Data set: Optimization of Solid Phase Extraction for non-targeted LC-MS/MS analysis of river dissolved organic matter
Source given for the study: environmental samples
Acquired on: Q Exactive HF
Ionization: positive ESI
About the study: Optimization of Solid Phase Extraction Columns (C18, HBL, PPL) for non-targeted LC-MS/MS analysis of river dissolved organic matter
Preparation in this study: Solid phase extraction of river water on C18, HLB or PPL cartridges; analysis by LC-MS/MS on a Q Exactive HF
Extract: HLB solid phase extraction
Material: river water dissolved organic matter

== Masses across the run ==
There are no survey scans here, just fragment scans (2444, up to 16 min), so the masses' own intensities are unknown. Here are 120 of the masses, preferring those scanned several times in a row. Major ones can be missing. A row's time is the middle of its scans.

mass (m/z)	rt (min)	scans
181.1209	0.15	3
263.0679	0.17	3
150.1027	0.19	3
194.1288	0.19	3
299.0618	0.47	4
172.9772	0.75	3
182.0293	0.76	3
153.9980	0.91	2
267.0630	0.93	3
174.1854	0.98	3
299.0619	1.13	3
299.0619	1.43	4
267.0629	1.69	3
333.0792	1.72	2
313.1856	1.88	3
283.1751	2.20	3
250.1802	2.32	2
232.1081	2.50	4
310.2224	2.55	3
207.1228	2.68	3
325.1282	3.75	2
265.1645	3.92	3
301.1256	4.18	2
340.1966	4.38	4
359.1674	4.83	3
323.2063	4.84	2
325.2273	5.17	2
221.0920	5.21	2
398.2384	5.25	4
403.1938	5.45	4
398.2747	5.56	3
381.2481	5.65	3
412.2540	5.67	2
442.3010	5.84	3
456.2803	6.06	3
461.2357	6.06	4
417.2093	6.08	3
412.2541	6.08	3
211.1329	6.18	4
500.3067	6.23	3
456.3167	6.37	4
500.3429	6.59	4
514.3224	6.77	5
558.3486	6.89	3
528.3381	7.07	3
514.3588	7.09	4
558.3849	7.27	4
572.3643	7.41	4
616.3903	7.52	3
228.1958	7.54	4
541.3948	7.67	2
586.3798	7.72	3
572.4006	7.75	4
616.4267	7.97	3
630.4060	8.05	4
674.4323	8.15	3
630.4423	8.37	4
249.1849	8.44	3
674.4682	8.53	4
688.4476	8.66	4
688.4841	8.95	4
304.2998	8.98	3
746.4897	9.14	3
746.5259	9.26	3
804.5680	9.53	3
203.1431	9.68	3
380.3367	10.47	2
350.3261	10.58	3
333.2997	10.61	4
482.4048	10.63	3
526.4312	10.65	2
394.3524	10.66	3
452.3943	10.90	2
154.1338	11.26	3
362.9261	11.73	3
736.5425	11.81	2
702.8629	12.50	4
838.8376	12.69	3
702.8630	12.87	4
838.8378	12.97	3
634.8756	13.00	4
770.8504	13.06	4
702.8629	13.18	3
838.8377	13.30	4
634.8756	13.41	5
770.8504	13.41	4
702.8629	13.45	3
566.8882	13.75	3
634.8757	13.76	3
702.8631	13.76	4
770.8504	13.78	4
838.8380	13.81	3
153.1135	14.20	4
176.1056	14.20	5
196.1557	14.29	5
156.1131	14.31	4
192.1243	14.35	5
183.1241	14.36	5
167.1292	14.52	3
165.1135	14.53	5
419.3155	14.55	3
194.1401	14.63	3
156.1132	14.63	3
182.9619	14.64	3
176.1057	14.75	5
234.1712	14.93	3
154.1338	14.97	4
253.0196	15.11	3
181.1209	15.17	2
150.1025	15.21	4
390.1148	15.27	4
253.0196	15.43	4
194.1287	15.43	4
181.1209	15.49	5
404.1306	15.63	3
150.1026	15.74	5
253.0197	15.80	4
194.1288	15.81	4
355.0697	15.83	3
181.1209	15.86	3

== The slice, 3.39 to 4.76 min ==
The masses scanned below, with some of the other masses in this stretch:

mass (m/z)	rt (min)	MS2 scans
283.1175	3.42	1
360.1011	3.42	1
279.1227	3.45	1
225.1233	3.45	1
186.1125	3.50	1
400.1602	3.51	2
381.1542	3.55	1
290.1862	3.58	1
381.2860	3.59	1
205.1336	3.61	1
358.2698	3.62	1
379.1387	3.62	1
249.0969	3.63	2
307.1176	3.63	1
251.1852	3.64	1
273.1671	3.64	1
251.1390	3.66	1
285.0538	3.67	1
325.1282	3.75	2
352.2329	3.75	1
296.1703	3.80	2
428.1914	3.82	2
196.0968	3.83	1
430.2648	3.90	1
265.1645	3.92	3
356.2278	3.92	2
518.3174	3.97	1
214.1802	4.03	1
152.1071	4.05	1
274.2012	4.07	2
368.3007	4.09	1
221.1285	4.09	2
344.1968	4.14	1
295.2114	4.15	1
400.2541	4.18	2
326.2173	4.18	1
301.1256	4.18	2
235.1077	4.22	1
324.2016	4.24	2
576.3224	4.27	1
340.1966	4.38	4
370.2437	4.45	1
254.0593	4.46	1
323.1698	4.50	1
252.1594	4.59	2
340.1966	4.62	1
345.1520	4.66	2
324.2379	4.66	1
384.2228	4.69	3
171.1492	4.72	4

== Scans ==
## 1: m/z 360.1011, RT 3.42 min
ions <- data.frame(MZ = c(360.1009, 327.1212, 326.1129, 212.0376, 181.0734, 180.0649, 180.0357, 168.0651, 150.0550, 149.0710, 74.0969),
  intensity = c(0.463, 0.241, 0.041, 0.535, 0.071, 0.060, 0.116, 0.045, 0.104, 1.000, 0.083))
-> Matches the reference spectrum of Omeprazole sulfide 5-carboxylic acid. Formula C17H17N3O4S, ion [M+H]+, structure c1cc2[nH]c(SCc3ncc(C(=O)O)c(OC)c3C)nc2cc1OC.
Peak formulas, by exact mass:
  149.0710 = C8H9N2O+ from *c1nc2cc(OC)ccc2[nH]1
  150.0550 = C8H8NO2+
  180.0357 = C8H8N2OS+•
  180.0649 = C9H10NO3+ from *Cc1ncc(C(=O)O)c(OC)c1C
  212.0376 = C9H10NO3S+ from *SCc1ncc(C(=O)O)c(OC)c1C
  327.1212 = C17H17N3O4+•
  360.1009 = C17H18N3O4S+ precursor

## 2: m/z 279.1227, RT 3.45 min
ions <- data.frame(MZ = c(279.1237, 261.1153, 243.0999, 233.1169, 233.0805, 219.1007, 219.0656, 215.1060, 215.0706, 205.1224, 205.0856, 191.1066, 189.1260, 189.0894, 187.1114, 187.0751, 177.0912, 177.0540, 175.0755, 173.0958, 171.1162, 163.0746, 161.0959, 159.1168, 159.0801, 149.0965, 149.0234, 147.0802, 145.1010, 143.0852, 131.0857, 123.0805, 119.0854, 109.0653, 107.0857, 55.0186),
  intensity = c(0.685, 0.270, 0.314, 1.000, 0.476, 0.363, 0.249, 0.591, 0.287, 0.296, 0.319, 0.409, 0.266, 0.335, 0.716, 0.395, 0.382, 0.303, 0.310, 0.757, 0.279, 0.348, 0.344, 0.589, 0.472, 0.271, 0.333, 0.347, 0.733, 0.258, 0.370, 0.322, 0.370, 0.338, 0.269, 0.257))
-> The ion is C15H19O5+. Confidence 1.00.
Peak formulas, by exact mass:
  55.0186 = C3H3O+
  107.0857 = C8H11+
  109.0653 = C7H9O+
  119.0854 = C9H11+
  123.0805 = C8H11O+
  131.0857 = C10H11+
  143.0852 = C11H11+
  145.1010 = C11H13+
  147.0802 = C10H11O+
  149.0234 = C8H5O3+
  149.0965 = C10H13O+
  159.0801 = C11H11O+
  159.1168 = C12H15+
  161.0959 = C11H13O+
  163.0746 = C10H11O2+
  171.1162 = C13H15+
  173.0958 = C12H13O+
  175.0755 = C11H11O2+
  177.0540 = C10H9O3+
  177.0912 = C11H13O2+
  187.0751 = C12H11O2+ loss of C3H8O3
  187.1114 = C13H15O+ loss of C2H4O4
  191.1066 = C12H15O2+ loss of C3H4O3
  205.0856 = C12H13O3+ loss of C3H6O2
  205.1224 = C13H17O2+ loss of C2H2O3
  215.0706 = C13H11O3+
  215.1060 = C14H15O2+ loss of CH2O2 + H2O
  219.0656 = C12H11O4+ loss of C3H8O
  233.0805 = C13H13O4+ loss of C2H6O
  233.1169 = C14H17O3+ loss of CH2O2
  279.1237 = C15H19O5+ precursor

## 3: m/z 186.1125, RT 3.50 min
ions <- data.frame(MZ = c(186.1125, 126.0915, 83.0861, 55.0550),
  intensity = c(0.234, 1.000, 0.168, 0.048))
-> The ion is C9H16NO3+. Confidence 0.99.
Peak formulas, by exact mass:
  55.0550 = C4H7+
  83.0861 = C6H11+
  126.0915 = C7H12NO+ loss of C2H4O2
  186.1125 = C9H16NO3+ precursor

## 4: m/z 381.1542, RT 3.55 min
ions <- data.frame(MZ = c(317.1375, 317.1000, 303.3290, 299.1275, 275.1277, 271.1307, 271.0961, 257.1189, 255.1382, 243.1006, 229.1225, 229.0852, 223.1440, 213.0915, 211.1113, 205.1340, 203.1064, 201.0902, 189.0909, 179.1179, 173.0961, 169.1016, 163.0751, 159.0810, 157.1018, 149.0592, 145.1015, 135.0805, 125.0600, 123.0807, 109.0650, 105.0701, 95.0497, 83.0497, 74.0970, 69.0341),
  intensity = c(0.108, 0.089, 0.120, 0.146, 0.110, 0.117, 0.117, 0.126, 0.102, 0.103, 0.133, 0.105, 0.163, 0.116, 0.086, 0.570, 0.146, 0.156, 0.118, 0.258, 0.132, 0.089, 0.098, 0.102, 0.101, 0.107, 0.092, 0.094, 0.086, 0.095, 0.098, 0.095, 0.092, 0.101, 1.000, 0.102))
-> Ion formula probably C19H25O8+. The call may need more than this one scan.

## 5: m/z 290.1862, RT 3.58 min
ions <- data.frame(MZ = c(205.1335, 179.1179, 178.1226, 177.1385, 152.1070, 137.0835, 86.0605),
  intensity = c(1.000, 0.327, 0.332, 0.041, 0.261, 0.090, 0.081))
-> Ion formula probably C16H24N3O2+. Confidence 0.70.
Peak formulas, by exact mass:
  86.0605 = C4H8NO+
  152.1070 = C9H14NO+
  177.1385 = C11H17N2+
  178.1226 = C11H16NO+
  179.1179 = C10H15N2O+
  205.1335 = C12H17N2O+ loss of C4H7NO

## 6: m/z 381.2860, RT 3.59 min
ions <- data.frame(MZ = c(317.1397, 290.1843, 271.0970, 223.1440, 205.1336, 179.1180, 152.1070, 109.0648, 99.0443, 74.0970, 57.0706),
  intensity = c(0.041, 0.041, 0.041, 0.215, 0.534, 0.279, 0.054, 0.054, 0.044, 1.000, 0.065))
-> By mass alone: 152.1070 C9H14NO+, 109.0648 C7H9O+.

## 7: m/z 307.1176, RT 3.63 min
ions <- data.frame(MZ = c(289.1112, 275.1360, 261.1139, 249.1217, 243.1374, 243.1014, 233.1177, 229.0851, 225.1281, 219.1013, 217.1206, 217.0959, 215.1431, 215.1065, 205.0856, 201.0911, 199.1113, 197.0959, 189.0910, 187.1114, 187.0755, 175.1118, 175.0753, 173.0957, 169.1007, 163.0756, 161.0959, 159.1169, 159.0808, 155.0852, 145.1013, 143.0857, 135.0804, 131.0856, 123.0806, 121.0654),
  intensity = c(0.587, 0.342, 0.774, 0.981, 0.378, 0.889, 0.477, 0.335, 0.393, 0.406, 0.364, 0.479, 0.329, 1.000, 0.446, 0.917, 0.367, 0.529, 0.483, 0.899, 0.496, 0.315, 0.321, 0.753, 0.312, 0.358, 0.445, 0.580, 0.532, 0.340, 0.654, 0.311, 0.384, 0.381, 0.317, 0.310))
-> Likely formula C16H18O6 ([M+H]+, ion C16H19O6+). Confidence 0.77.
Peak formulas, by exact mass:
  121.0654 = C8H9O+
  123.0806 = C8H11O+
  131.0856 = C10H11+
  135.0804 = C9H11O+
  143.0857 = C11H11+
  145.1013 = C11H13+
  155.0852 = C12H11+
  159.0808 = C11H11O+
  159.1169 = C12H15+
  161.0959 = C11H13O+
  163.0756 = C10H11O2+
  169.1007 = C13H13+
  173.0957 = C12H13O+
  175.0753 = C11H11O2+
  175.1118 = C12H15O+
  187.0755 = C12H11O2+
  187.1114 = C13H15O+
  189.0910 = C12H13O2+
  197.0959 = C14H13O+
  199.1113 = C14H15O+
  201.0911 = C13H13O2+
  205.0856 = C12H13O3+
  215.1065 = C14H15O2+ loss of C2H4O4
  219.1013 = C13H15O3+ loss of C3H4O3
  233.1177 = C14H17O3+ loss of C2H2O3
  243.1014 = C15H15O3+ loss of CH2O2 + H2O

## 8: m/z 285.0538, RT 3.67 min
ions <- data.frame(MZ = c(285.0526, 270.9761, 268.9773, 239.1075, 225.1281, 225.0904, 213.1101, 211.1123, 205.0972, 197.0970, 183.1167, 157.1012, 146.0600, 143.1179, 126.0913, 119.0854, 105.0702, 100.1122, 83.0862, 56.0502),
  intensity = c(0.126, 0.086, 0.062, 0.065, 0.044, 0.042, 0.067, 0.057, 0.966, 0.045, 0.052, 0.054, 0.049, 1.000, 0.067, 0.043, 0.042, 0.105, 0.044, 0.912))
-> Precursor loses SO3 to 205.0972. By mass alone: 126.0913 C7H12NO+.

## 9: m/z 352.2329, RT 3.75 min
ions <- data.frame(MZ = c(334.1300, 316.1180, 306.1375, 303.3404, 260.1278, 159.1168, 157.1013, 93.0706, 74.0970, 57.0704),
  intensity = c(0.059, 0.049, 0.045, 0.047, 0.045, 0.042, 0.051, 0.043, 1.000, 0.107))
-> By mass alone: 57.0704 C4H9+.

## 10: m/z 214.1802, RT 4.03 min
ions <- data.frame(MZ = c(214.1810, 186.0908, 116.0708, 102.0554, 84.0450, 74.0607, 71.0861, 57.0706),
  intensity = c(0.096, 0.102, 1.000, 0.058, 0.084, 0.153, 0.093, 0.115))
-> Tentatively 1-heptan-2-ylpyrrolidine-2-carboxylic acid, CCCCCC(C)N1CCCC1C(=O)O (C12H23NO2, [M+H]+). Confidence 0.54.
Ranked candidates for C12H23NO2 [M+H]+:
  1-heptan-2-ylpyrrolidine-2-carboxylic acid, CCCCCC(C)N1CCCC1C(=O)O (0.54)
  not listed (0.46)
Peak formulas, by exact mass:
  57.0706 = C4H9+
  71.0861 = C5H11+
  74.0607 = C3H8NO+
  84.0450 = C4H6NO+
  102.0554 = C4H8NO2+
  116.0708 = C5H10NO2+ loss of C7H14
  214.1810 = C12H24NO2+ precursor

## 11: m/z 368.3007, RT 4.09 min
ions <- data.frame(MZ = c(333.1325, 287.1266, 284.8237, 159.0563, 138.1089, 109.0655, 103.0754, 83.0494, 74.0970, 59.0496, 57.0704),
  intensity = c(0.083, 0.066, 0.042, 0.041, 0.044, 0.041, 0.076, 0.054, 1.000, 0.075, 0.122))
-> By mass alone: 103.0754 C5H11O2+, 83.0494 C5H7O+, 59.0496 C3H7O+, 57.0704 C4H9+.

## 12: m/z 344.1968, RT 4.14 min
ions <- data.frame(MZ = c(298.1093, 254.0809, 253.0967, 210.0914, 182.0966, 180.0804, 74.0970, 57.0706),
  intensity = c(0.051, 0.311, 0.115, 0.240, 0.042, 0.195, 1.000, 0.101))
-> By mass alone: 74.0970 C4H12N+. Formula candidates: C19H26N3O3+ 0.34.

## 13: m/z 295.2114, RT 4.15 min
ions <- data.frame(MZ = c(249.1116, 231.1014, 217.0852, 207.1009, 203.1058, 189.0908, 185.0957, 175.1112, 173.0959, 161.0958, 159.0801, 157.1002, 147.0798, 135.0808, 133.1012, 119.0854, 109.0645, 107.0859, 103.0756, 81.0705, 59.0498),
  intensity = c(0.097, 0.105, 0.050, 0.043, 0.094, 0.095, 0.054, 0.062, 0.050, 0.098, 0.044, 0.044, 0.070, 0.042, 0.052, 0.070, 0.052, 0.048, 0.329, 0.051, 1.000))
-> Likely formula C14H30O6 ([M+H]+, ion C14H31O6+). Confidence 0.81.
Peak formulas, by exact mass:
  59.0498 = C3H7O+
  81.0705 = C6H9+
  103.0756 = C5H11O2+
  107.0859 = C8H11+
  109.0645 = C7H9O+
  119.0854 = C9H11+
  133.1012 = C10H13+
  135.0808 = C9H11O+
  147.0798 = C10H11O+
  161.0958 = C11H13O+

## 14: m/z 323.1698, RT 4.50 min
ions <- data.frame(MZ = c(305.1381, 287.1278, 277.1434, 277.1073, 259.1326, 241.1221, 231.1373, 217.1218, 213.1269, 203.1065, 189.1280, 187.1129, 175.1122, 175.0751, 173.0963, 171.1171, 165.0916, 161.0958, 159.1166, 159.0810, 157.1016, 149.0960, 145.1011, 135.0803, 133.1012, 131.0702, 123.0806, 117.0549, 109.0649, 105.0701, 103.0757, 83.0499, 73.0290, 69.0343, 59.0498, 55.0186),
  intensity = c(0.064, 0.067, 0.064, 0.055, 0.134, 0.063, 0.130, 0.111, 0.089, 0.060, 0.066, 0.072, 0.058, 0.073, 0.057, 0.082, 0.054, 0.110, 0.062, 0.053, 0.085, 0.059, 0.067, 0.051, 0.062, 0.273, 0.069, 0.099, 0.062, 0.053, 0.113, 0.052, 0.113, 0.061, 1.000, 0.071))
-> Likely formula C14H26O8 ([M+H]+, ion C14H27O8+). Confidence 0.88.
Peak formulas, by exact mass:
  55.0186 = C3H3O+
  59.0498 = C3H7O+
  69.0343 = C4H5O+
  73.0290 = C3H5O2+
  83.0499 = C5H7O+
  103.0757 = C5H11O2+
  105.0701 = C8H9+
  109.0649 = C7H9O+
  117.0549 = C5H9O3+
  123.0806 = C8H11O+
  131.0702 = C6H11O3+
  133.1012 = C10H13+
  135.0803 = C9H11O+
  145.1011 = C11H13+
  149.0960 = C10H13O+
  157.1016 = C12H13+
  159.0810 = C11H11O+
  159.1166 = C12H15+
  161.0958 = C11H13O+
  165.0916 = C10H13O2+
  171.1171 = C13H15+
  173.0963 = C12H13O+
  175.0751 = C11H11O2+
  175.1122 = C12H15O+
  187.1129 = C13H15O+
  189.1280 = C13H17O+
  203.1065 = C13H15O2+

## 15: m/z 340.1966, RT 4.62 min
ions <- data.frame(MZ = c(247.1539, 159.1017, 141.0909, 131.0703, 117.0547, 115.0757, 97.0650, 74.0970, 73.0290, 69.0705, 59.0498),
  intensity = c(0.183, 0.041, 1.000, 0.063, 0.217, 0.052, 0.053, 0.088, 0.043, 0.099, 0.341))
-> Likely formula C14H26O8 ([M+NH4]+, ion C14H30NO8+). Confidence 0.98.
Peak formulas, by exact mass:
  59.0498 = C3H7O+
  69.0705 = C5H9+
  73.0290 = C3H5O2+
  97.0650 = C6H9O+
  115.0757 = C6H11O2+
  117.0547 = C5H9O3+
  131.0703 = C6H11O3+
  141.0909 = C8H13O2+
  159.1017 = C8H15O3+
  247.1539 = C12H23O5+ loss of C2H7NO3

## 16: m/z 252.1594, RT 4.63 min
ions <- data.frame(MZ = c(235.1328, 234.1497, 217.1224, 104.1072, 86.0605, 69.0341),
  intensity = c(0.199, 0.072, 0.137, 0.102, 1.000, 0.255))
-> Likely formula C14H21NO3 ([M+H]+, ion C14H22NO3+). Confidence 0.90.
Peak formulas, by exact mass:
  69.0341 = C4H5O+
  86.0605 = C4H8NO+
  104.1072 = C5H14NO+
  217.1224 = C14H17O2+ loss of H2O + NH3
  234.1497 = C14H20NO2+ loss of H2O
  235.1328 = C14H19O3+ loss of NH3

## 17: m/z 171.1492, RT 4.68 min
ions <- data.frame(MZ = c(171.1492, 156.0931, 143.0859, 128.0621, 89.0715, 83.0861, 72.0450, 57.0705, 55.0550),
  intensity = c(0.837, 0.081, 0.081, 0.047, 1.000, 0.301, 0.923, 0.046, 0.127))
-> Likely formula C9H18N2O ([M+H]+, ion C9H19N2O+). Confidence 0.91.
Ranked candidates for C9H18N2O [M+H]+:
  3-Cyclohexyl-1,1-dimethylurea, CN(C)C(=O)NC1CCCCC1 (0.37)
  not listed (0.63)
Peak formulas, by exact mass:
  55.0550 = C4H7+
  57.0705 = C4H9+
  72.0450 = C3H6NO+ loss of C6H13N
  83.0861 = C6H11+ loss of C3H8N2O
  89.0715 = C3H9N2O+ loss of C6H10
  171.1492 = C9H19N2O+ precursor

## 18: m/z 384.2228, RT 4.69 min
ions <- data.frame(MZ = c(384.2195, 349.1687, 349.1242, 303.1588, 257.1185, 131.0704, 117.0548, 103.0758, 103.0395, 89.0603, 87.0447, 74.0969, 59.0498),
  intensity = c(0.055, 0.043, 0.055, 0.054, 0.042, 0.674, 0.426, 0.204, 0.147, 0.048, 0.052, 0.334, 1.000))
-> The ion is C16H34NO9+. Confidence 0.98.
Peak formulas, by exact mass:
  59.0498 = C3H7O+
  87.0447 = C4H7O2+
  89.0603 = C4H9O2+
  103.0395 = C4H7O3+
  103.0758 = C5H11O2+
  117.0548 = C5H9O3+
  131.0704 = C6H11O3+
  384.2195 = C16H34NO9+ precursor

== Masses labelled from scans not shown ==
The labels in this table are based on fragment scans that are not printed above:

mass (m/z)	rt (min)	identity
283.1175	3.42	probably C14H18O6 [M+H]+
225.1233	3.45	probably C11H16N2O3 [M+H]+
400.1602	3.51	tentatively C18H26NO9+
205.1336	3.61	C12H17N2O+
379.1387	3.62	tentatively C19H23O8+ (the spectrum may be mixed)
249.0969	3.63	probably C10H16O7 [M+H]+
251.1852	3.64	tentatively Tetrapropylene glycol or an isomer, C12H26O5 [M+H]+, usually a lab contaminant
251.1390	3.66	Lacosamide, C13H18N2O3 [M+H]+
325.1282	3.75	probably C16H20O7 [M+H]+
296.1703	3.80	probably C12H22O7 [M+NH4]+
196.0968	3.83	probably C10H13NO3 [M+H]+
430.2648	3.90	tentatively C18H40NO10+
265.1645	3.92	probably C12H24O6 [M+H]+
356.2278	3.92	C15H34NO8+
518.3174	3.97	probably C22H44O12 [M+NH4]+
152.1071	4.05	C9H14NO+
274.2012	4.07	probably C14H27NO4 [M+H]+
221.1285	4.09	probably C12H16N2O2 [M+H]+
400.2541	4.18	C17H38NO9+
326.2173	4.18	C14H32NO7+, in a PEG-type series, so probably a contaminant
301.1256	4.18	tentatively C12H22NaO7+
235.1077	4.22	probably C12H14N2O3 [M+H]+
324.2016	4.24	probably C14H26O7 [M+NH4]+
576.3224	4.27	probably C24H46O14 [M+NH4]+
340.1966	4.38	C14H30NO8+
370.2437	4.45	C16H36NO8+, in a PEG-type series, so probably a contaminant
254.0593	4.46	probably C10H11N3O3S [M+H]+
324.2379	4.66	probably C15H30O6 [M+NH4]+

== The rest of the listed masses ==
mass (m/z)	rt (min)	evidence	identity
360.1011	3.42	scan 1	putatively Omeprazole sulfide 5-carboxylic acid, C17H17N3O4S [M+H]+
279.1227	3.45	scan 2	C15H19O5+
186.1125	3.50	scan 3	C9H16NO3+
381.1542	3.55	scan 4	tentatively C19H25O8+
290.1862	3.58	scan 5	tentatively C16H24N3O2+
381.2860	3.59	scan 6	no label
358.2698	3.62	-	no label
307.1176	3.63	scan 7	probably C16H18O6 [M+H]+
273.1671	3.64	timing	probably [M+Na]+ of the molecule that gives 251.1852 (tentatively Tetrapropylene glycol or an isomer), usually a lab contaminant
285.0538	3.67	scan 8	no label
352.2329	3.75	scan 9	no label
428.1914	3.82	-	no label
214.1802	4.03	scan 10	tentatively 1-heptan-2-ylpyrrolidine-2-carboxylic acid, C12H23NO2 [M+H]+
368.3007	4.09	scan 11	no label
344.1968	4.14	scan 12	no label
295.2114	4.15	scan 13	probably C14H30O6 [M+H]+
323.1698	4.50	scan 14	probably C14H26O8 [M+H]+
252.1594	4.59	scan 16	probably C14H21NO3 [M+H]+
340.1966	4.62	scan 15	probably C14H26O8 [M+NH4]+
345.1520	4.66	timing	probably [M+Na]+ of the molecule that gives 340.1966 (C14H26O8)
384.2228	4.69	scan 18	C16H34NO9+
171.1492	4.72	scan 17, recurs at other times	probably C9H18N2O [M+H]+ (perhaps background, or a peak's tail)

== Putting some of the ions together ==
- At 3.64 min, 2 masses probably come from one molecule, tentatively Tetrapropylene glycol or an isomer (C12H26O5), usually a lab contaminant: 251.1852 [M+H]+ and 273.1671 [M+Na]+.
- At 4.62 min, 2 masses probably come from one molecule, C14H26O8: 340.1966 [M+NH4]+ and 345.1520 [M+Na]+.